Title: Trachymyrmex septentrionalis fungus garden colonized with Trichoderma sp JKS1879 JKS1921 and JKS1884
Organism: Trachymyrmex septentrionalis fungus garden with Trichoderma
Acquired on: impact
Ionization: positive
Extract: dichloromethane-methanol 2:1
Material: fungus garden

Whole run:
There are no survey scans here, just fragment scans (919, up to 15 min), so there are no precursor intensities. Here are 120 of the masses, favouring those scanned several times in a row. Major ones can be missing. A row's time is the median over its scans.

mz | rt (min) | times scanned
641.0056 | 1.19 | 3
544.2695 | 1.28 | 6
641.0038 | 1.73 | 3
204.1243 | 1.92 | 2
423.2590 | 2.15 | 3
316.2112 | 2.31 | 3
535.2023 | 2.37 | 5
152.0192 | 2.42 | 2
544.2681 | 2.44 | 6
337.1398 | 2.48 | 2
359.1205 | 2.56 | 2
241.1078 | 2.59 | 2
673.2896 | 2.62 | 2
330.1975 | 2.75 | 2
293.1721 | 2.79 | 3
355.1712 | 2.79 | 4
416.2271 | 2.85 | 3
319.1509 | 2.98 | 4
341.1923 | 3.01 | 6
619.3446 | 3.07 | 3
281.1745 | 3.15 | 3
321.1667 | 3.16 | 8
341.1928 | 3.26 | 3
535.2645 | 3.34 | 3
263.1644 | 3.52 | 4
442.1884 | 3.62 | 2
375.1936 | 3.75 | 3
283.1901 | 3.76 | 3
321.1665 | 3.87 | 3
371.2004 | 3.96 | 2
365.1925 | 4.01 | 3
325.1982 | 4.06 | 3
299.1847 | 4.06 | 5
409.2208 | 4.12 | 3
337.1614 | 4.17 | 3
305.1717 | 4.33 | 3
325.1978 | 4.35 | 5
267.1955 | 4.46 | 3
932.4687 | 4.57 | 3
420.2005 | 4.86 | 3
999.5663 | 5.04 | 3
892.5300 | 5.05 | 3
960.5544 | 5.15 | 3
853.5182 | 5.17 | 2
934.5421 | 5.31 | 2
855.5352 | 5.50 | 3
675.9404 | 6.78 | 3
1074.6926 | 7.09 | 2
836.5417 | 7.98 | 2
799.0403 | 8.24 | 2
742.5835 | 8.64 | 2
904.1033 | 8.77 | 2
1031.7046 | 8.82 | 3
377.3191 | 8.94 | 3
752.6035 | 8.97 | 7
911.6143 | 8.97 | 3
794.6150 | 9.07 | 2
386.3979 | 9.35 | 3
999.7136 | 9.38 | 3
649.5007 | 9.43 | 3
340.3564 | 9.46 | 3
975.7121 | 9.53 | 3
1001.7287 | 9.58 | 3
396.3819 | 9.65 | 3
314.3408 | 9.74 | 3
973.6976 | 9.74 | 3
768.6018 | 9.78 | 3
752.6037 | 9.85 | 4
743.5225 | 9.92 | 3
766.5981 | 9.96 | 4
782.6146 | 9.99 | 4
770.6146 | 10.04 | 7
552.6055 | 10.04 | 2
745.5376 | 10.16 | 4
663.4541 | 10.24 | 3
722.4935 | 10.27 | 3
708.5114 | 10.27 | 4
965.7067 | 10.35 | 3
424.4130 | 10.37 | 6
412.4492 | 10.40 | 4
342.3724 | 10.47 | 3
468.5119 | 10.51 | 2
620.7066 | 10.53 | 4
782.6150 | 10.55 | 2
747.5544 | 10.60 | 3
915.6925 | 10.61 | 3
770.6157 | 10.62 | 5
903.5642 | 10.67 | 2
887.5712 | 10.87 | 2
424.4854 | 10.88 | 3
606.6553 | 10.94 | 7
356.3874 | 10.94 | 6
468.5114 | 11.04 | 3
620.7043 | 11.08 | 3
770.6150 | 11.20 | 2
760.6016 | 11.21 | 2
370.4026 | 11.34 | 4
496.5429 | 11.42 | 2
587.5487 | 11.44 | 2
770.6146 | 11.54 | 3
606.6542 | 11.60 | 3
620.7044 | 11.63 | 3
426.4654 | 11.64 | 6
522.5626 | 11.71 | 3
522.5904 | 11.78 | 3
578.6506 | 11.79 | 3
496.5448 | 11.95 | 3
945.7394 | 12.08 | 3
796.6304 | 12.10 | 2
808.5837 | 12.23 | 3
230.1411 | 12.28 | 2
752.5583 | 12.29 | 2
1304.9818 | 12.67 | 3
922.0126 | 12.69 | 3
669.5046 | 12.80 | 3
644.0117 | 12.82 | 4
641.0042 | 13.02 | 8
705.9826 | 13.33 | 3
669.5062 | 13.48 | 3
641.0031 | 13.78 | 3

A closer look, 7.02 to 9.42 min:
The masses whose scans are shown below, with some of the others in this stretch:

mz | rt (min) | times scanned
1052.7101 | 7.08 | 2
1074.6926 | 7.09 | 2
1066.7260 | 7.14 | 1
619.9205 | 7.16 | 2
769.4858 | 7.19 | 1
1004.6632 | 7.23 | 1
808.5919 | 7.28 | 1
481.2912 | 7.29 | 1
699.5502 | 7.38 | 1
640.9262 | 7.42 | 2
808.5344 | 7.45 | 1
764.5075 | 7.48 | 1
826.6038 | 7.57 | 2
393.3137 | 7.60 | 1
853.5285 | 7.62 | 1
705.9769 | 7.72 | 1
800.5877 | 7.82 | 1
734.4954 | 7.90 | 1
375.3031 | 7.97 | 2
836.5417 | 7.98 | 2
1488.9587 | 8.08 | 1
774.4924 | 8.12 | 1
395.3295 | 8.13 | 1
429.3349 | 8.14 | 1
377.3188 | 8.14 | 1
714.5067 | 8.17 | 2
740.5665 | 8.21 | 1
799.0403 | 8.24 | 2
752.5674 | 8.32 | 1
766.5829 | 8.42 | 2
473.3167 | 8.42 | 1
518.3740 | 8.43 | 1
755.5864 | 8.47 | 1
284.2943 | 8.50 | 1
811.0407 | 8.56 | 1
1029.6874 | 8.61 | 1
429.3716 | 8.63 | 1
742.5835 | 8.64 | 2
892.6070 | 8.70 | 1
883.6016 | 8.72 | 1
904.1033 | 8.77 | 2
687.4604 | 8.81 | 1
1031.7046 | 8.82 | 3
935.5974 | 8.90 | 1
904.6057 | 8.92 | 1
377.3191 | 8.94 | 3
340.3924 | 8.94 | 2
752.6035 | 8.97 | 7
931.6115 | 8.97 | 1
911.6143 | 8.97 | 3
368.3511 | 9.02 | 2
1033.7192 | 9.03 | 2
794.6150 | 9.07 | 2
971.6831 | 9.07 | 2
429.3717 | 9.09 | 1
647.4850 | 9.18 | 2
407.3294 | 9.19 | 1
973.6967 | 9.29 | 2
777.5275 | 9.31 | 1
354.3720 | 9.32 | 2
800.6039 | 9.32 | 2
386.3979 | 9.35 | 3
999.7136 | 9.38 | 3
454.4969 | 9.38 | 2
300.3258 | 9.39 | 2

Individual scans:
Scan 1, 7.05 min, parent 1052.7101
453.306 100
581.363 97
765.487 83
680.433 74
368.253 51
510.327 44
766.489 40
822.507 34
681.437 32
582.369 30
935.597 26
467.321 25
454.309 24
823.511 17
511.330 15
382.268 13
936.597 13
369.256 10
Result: [M+H]+ of C51H93N11O12; a weak lead is Hypocrin NPDG G, CCCCCCCC(=O)NC(C)(C)C(=O)NCC(=O)NC(CC(C)C)C(=O)NC(C)(C)C(=O)NCC(=O)NCC(=O)NC(C(=O)NC(C)(C)C(=O)NCC(=O)NC(C(=O)NC(CO)CC(C)C)C(C)CC)C(C)C or something close to it.
Assigned peaks: 935.597 C45H79N10O11+ (loss of C6H15NO); 936.597 C44H78N11O11+ (loss of C7H16O)

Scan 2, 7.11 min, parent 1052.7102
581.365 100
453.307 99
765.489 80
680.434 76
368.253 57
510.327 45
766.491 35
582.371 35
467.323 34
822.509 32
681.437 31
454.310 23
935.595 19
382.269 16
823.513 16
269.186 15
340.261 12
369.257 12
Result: [M+H]+ of C51H93N11O12; a weak lead is Hypocrin NPDG G, CCCCCCCC(=O)NC(C)(C)C(=O)NCC(=O)NC(CC(C)C)C(=O)NC(C)(C)C(=O)NCC(=O)NCC(=O)NC(C(=O)NC(C)(C)C(=O)NCC(=O)NC(C(=O)NC(CO)CC(C)C)C(C)CC)C(C)C or something close to it.
Assigned peaks: 935.595 C45H79N10O11+ (loss of C6H15NO)

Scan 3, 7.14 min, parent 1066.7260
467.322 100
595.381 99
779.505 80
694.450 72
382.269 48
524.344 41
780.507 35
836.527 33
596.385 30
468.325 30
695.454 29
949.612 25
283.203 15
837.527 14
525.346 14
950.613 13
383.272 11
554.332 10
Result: Ion C52H96N11O12+, likely [M+H]+ of C52H95N11O12; structure open. Class: Polypeptides.
Assigned peaks: 949.612 C46H81N10O11+ (loss of C6H15NO); 950.613 C45H80N11O11+ (loss of C7H16O)
Chance of each structure for C52H95N11O12 [M+H]+: 38% Trichogin A IV, CCCCCCCC(=O)NC(C)(C)C(=O)NCC(=O)NC(CC(C)C)C(=O)NC(C)(C)C(=O)NCC(=O)NCC(=O)NC(CC(C)C)C(=O)NC(C)(C)C(=O)NCC(=O)NC(C(=O)NC(CO)CC(C)C)C(C)CC; 21% Hypocrin NPDG I, CCCCCCCC(=O)NC(C)(C)C(=O)NCC(=O)NC(CC(C)C)C(=O)NC(C)(C)C(=O)NCC(=O)NCC(=O)NC(CC(C)C)C(=O)NC(C)(C)C(=O)NCC(=O)NC(CC(C)C)C(=O)NC(CO)CC(C)C; 41% none of these

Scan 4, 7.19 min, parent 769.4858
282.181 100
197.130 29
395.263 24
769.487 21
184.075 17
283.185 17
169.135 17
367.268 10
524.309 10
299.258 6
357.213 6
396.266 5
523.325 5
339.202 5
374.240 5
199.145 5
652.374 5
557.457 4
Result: Best ion formula, uncertain: C36H65N8O10+.
Assigned peaks: 169.135 C9H17N2O+; 197.130 C10H17N2O2+; 199.145 C10H19N2O2+; 769.487 C36H65N8O10+ (precursor)

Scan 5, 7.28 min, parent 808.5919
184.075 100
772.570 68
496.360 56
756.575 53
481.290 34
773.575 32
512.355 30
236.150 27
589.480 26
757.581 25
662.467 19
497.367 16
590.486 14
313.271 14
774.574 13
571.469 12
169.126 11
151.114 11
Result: Fragments with one fitting formula: 151.114 C10H15O+.

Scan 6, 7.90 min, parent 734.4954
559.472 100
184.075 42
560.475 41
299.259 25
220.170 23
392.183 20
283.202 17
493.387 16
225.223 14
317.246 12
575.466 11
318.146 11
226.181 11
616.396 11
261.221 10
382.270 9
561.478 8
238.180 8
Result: Best ion formula, uncertain: C38H73NO10P+. Class: Glycerophospholipids.
Assigned peaks: 220.170 C14H22NO+; 225.223 C15H29O+; 226.181 C13H24NO2+; 238.180 C14H24NO2+; 261.221 C18H29O+; 299.259 C18H35O3+; 392.183 C17H31NO7P+; 559.472 C36H63O4+; 616.396 C32H59NO8P+ (loss of C6H14O2)

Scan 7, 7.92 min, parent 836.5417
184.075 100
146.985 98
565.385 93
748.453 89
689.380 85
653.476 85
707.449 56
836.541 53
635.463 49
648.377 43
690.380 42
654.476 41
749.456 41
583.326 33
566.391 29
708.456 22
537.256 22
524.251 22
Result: Best ion formula, uncertain: C44H80NNaO10P+. Class: Glycerophospholipids.
Assigned peaks: 146.985 C4H4O4P+; 565.385 C27H59NaO8P+; 708.456 C37H68NNaO8P+ (loss of C7H12O2); 748.453 C39H68NNaO9P+ (loss of C5H12O); 836.541 C44H80NNaO10P+ (precursor)

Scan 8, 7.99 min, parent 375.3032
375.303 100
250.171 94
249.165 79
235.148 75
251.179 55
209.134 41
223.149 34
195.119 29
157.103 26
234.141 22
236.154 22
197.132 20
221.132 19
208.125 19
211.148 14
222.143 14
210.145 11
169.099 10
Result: Formula candidates: C28H39+, score 0.81; C20H43N2O2S+, score 0.12. If C28H39+: peaks explained: 251.179 C19H23+, 249.165 C19H21+, 235.148 C18H19+, 223.149 C17H19+, 211.148 C16H19+, 209.134 C16H17+, 195.119 C15H15+, 157.103 C12H13+.

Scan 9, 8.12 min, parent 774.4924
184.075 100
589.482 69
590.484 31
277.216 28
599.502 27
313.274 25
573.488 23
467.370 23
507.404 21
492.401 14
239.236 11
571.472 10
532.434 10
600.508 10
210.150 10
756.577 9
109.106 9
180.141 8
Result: Likely the lipid PS 34:3;O (C40H72NO11P, [M+H]+).
Assigned peaks: 184.075 C5H15NO4P+; 210.150 C12H20NO2+; 277.216 C18H29O2+; 313.274 C19H37O3+; 467.370 C28H52O3P+; 507.404 C31H55O5+; 573.488 C37H65O4+

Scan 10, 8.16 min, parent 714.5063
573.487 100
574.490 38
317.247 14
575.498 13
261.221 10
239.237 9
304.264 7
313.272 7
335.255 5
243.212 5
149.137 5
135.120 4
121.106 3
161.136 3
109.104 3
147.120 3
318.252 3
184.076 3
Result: Fragments are those of a phosphatidylethanolamine. Mass fits PE 34:3, C39H72NO8P, as [M+H]+.
Assigned peaks: 239.237 C16H31O+; 243.212 C18H27+; 261.221 C18H29O+; 304.264 C20H34NO+; 317.247 C21H33O2+

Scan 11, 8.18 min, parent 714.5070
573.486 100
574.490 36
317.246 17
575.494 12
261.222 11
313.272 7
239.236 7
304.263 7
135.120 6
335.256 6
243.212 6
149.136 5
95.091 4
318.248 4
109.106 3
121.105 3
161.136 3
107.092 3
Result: PE 34:3, C39H72NO8P, [M+H]+; phosphatidylethanolamine by its class-specific fragments.
Assigned peaks: 239.236 C16H31O+; 243.212 C18H27+; 261.222 C18H29O+

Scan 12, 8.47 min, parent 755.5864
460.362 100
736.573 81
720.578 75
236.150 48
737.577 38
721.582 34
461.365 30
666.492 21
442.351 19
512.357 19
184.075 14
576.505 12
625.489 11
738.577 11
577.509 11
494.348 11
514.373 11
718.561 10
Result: Best ion formula, uncertain: C43H80NO9+. What was isolated is the M+1 isotope of that ion.

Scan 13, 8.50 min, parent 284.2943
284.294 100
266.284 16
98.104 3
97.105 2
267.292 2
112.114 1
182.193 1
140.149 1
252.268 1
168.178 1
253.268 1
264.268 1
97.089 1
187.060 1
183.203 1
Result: Ion C18H38NO+, likely [M+H]+ of C18H37NO; structure open.
Assigned peaks: 112.114 C7H14N+ (loss of C11H24O); 252.268 C17H34N+ (loss of CH4O); 266.284 C18H36N+ (loss of H2O); 284.294 C18H38NO+ (precursor)
Chance of each structure for C18H37NO [M+H]+: 32% N-octadecylidenehydroxylamine, CCCCCCCCCCCCCCCCCC=NO; 13% N-octadecan-2-ylidenehydroxylamine, CCCCCCCCCCCCCCCCC(C)=NO; 55% none of these

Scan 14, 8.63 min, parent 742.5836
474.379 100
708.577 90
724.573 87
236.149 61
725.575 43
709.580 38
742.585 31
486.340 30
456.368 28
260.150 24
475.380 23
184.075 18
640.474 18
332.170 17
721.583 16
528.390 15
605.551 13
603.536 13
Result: Best ion formula, uncertain: C42H80NO9+.
Assigned peaks: 184.075 C12H10NO+; 236.149 C10H22NO5+; 260.150 C12H22NO5+; 332.170 C15H26NO7+; 456.368 C26H50NO5+; 474.379 C26H52NO6+; 528.390 C29H54NO7+; 603.536 C39H71O4+ (loss of C3H9NO5); 605.551 C39H73O4+ (loss of C3H7NO5); 724.573 C42H78NO8+ (loss of H2O); 742.585 C42H80NO9+ (precursor)

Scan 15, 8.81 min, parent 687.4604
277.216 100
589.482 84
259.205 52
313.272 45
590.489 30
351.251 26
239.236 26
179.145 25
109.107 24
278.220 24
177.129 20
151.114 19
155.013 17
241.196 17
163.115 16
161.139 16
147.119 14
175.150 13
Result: Best ion formula, uncertain: C37H68O9P+.
Assigned peaks: 147.119 C11H15+; 175.150 C13H19+; 177.129 C12H17O+; 179.145 C12H19O+; 241.196 C18H25+; 259.205 C18H27O+; 277.216 C18H29O2+; 589.482 C37H65O5+ (loss of H3PO4); 590.489 C37H66O5+•

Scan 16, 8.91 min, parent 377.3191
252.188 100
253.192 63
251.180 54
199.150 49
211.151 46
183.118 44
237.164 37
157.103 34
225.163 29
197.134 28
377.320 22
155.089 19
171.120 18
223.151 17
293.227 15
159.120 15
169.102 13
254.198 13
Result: Best ion formula, uncertain: C28H41+.
Assigned peaks: 169.102 C13H13+; 183.118 C14H15+ (loss of C14H26); 197.134 C15H17+ (loss of C13H24); 199.150 C15H19+ (loss of C13H22); 211.151 C16H19+ (loss of C12H22); 223.151 C17H19+ (loss of C11H22); 225.163 C17H21+ (loss of C11H20); 237.164 C18H21+ (loss of C10H20); 251.180 C19H23+ (loss of C9H18); 252.188 C19H24+•; 293.227 C22H29+ (loss of C6H12); 377.320 C28H41+ (precursor)
Chance of each structure: 8% CC(C)C(C)C=CC(C)C1CC=C2C3=C(CCC21C)C1(C)CCC(O)CC1=CC3 as [M+H-H2O]+; 7% CC(C)C(C)C=CC(C)C1CCC2C3=CC=C4C=CCCC4(C)C3=CCC21C as [M+H]+; 85% none of these

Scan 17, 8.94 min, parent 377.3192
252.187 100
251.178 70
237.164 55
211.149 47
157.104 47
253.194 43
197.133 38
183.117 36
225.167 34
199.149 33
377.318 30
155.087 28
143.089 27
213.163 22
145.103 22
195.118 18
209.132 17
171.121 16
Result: Best ion formula, uncertain: C28H41+.
Assigned peaks: 145.103 C11H13+; 155.087 C12H11+; 183.117 C14H15+ (loss of C14H26); 195.118 C15H15+ (loss of C13H26); 197.133 C15H17+ (loss of C13H24); 199.149 C15H19+ (loss of C13H22); 209.132 C16H17+ (loss of C12H24); 211.149 C16H19+ (loss of C12H22); 213.163 C16H21+ (loss of C12H20); 225.167 C17H21+ (loss of C11H20); 237.164 C18H21+ (loss of C10H20); 252.187 C19H24+•
Chance of each structure: 8% CC(C)C(C)C=CC(C)C1CC=C2C3=C(CCC21C)C1(C)CCC(O)CC1=CC3 as [M+H-H2O]+; 7% CC(C)C(C)C=CC(C)C1CCC2C3=CC=C4C=CCCC4(C)C3=CCC21C as [M+H]+; 85% none of these

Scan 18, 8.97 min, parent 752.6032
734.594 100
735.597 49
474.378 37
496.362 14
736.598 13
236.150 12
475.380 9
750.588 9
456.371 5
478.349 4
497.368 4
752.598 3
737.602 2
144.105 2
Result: Losses from the precursor: H2O to 734.594. Formula candidates: C42H83NNaO8+, score 0.10.

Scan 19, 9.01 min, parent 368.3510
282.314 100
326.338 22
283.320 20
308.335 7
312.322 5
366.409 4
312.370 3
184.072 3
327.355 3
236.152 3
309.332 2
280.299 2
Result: Composition C23H46NO2+; not identified further. A better scan would help confirm this.

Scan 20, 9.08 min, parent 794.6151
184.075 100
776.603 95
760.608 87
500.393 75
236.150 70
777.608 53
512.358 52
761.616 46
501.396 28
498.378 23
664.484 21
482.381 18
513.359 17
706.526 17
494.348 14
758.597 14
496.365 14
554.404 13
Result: Losses from the precursor: 2 H2O to 758.597.

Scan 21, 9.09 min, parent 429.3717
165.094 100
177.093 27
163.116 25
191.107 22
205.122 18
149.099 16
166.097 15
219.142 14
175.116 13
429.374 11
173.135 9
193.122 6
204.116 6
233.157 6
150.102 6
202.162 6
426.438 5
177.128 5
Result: Composition C29H49O2+; not identified further. A better scan would help confirm this. Much of the strong signal is not assigned to this ion.

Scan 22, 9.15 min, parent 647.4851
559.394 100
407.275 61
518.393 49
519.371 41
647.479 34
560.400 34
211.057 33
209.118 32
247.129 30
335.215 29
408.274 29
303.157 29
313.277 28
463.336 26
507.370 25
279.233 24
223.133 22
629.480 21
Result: Losses from the precursor: H2O to 629.480.

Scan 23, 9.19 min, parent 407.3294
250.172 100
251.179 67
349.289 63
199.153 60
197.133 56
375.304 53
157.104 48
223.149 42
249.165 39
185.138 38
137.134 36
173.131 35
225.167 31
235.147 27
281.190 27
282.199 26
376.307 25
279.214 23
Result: Best ion formula, uncertain: C29H43O+.
Assigned peaks: 137.134 C10H17+; 197.133 C15H17+; 223.149 C17H19+ (loss of C12H24O); 225.167 C17H21+ (loss of C12H22O); 249.165 C19H21+ (loss of C10H22O); 250.172 C19H22+•; 279.214 C21H27+ (loss of C8H16O); 281.190 C20H25O+ (loss of C9H18); 282.199 C20H26O+•; 349.289 C26H37+ (loss of C3H6O); 375.304 C28H39+ (loss of CH4O)

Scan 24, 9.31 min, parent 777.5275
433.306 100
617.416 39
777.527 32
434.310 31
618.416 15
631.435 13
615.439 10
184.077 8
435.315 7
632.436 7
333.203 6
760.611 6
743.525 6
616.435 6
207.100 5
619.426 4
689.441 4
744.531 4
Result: Best ion formula, uncertain: C43H78KO9+. Another ion of the same compound would help confirm this.

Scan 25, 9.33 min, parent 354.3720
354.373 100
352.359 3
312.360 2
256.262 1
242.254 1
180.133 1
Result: Composition C23H48NO+; not identified further. A better scan would help confirm this.

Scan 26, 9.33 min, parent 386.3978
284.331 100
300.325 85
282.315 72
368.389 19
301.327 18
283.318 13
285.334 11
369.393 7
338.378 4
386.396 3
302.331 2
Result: Ion C24H52NO2+, likely [M+H]+ of C24H51NO2; structure open.
Assigned peaks: 282.315 C19H40N+ (loss of C5H12O2); 284.331 C19H42N+ (loss of C5H10O2); 338.378 C23H48N+ (loss of CH4O2); 368.389 C24H50NO+ (loss of H2O)

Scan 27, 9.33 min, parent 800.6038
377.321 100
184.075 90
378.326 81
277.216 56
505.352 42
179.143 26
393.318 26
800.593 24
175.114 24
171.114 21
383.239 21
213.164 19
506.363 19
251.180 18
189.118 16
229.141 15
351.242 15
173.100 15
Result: Unknown.

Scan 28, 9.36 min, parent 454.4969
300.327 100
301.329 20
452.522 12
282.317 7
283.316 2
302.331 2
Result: Best ion formula, uncertain: C30H64NO+.
Assigned peaks: 282.317 C19H40N+ (loss of C11H24O); 300.327 C19H42NO+ (loss of C11H22)

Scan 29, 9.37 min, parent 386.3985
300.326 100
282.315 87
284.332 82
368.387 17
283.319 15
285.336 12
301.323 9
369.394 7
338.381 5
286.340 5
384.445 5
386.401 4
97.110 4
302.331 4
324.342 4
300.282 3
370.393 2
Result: Ion C24H52NO2+, likely [M+H]+ of C24H51NO2; structure open.
Assigned peaks: 282.315 C19H40N+ (loss of C5H12O2); 284.332 C19H42N+ (loss of C5H10O2); 300.326 C19H42NO+ (loss of C5H10O); 338.381 C23H48N+ (loss of CH4O2); 386.401 C24H52NO2+ (precursor)

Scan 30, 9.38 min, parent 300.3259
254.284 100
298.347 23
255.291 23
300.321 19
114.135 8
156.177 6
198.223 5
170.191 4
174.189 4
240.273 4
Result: Composition C19H42NO+; not identified further.
Assigned peaks: 170.191 C11H24N+ (loss of C8H18O); 198.223 C13H28N+ (loss of C6H14O); 254.284 C17H36N+ (loss of C2H6O)

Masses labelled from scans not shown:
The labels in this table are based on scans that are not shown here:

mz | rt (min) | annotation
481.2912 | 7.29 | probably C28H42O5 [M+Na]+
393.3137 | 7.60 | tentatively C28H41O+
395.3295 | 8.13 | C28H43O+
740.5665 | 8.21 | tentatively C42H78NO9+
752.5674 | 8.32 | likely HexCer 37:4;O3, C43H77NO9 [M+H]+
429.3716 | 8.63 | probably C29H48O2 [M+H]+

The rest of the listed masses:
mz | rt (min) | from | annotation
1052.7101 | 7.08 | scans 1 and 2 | tentatively Hypocrin NPDG G or an isomer, C51H93N11O12 [M+H]+
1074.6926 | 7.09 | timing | probably [M+Na]+ of the molecule that gives 1052.7101 (tentatively Hypocrin NPDG G or an isomer)
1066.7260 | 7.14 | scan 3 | probably C52H95N11O12 [M+H]+
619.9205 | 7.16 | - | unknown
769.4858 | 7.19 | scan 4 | tentatively C36H65N8O10+
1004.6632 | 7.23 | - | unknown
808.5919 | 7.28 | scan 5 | unknown
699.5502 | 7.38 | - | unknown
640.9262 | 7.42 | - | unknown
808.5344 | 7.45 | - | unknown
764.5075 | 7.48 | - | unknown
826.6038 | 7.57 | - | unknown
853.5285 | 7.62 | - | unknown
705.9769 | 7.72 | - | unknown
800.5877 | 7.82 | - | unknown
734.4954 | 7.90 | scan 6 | tentatively C38H73NO10P+
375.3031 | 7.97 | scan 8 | unknown
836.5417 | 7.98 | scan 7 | tentatively C44H80NNaO10P+
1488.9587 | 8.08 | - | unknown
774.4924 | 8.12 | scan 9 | likely PS 34:3;O, C40H72NO11P [M+H]+
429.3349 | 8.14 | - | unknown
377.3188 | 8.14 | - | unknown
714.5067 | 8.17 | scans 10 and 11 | PE 34:3, C39H72NO8P [M+H]+
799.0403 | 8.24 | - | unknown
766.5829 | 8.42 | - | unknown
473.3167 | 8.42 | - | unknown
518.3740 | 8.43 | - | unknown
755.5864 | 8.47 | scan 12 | perhaps an isotope peak of C43H80NO9+
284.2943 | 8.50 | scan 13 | probably C18H37NO [M+H]+
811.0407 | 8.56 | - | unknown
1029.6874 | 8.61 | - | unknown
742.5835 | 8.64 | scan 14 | tentatively C42H80NO9+
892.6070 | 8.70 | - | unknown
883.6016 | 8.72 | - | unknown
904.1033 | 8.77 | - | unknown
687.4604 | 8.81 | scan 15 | tentatively C37H68O9P+
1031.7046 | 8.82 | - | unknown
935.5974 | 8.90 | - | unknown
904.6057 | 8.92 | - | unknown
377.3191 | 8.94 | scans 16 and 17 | tentatively C28H41+
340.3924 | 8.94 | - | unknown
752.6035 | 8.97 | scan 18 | unknown
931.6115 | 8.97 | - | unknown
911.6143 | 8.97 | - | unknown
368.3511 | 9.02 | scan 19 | probably C23H46NO2+
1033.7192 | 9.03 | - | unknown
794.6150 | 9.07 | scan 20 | unknown
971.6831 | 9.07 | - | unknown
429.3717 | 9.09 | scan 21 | probably C29H49O2+ (the spectrum may be mixed)
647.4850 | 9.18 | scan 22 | unknown
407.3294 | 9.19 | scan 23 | tentatively C29H43O+
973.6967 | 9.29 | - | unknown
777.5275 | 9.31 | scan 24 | tentatively C43H78KO9+
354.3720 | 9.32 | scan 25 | probably C23H48NO+
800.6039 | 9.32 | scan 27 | unknown
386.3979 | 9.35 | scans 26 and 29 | probably C24H51NO2 [M+H]+
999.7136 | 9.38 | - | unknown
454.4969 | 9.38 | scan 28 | tentatively C30H64NO+
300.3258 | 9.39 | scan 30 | C19H42NO+

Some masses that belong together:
- At 7.08 min, 2 masses probably come from one molecule, tentatively Hypocrin NPDG G or an isomer (C51H93N11O12): 1052.7101 [M+H]+ and 1074.6926 [M+Na]+.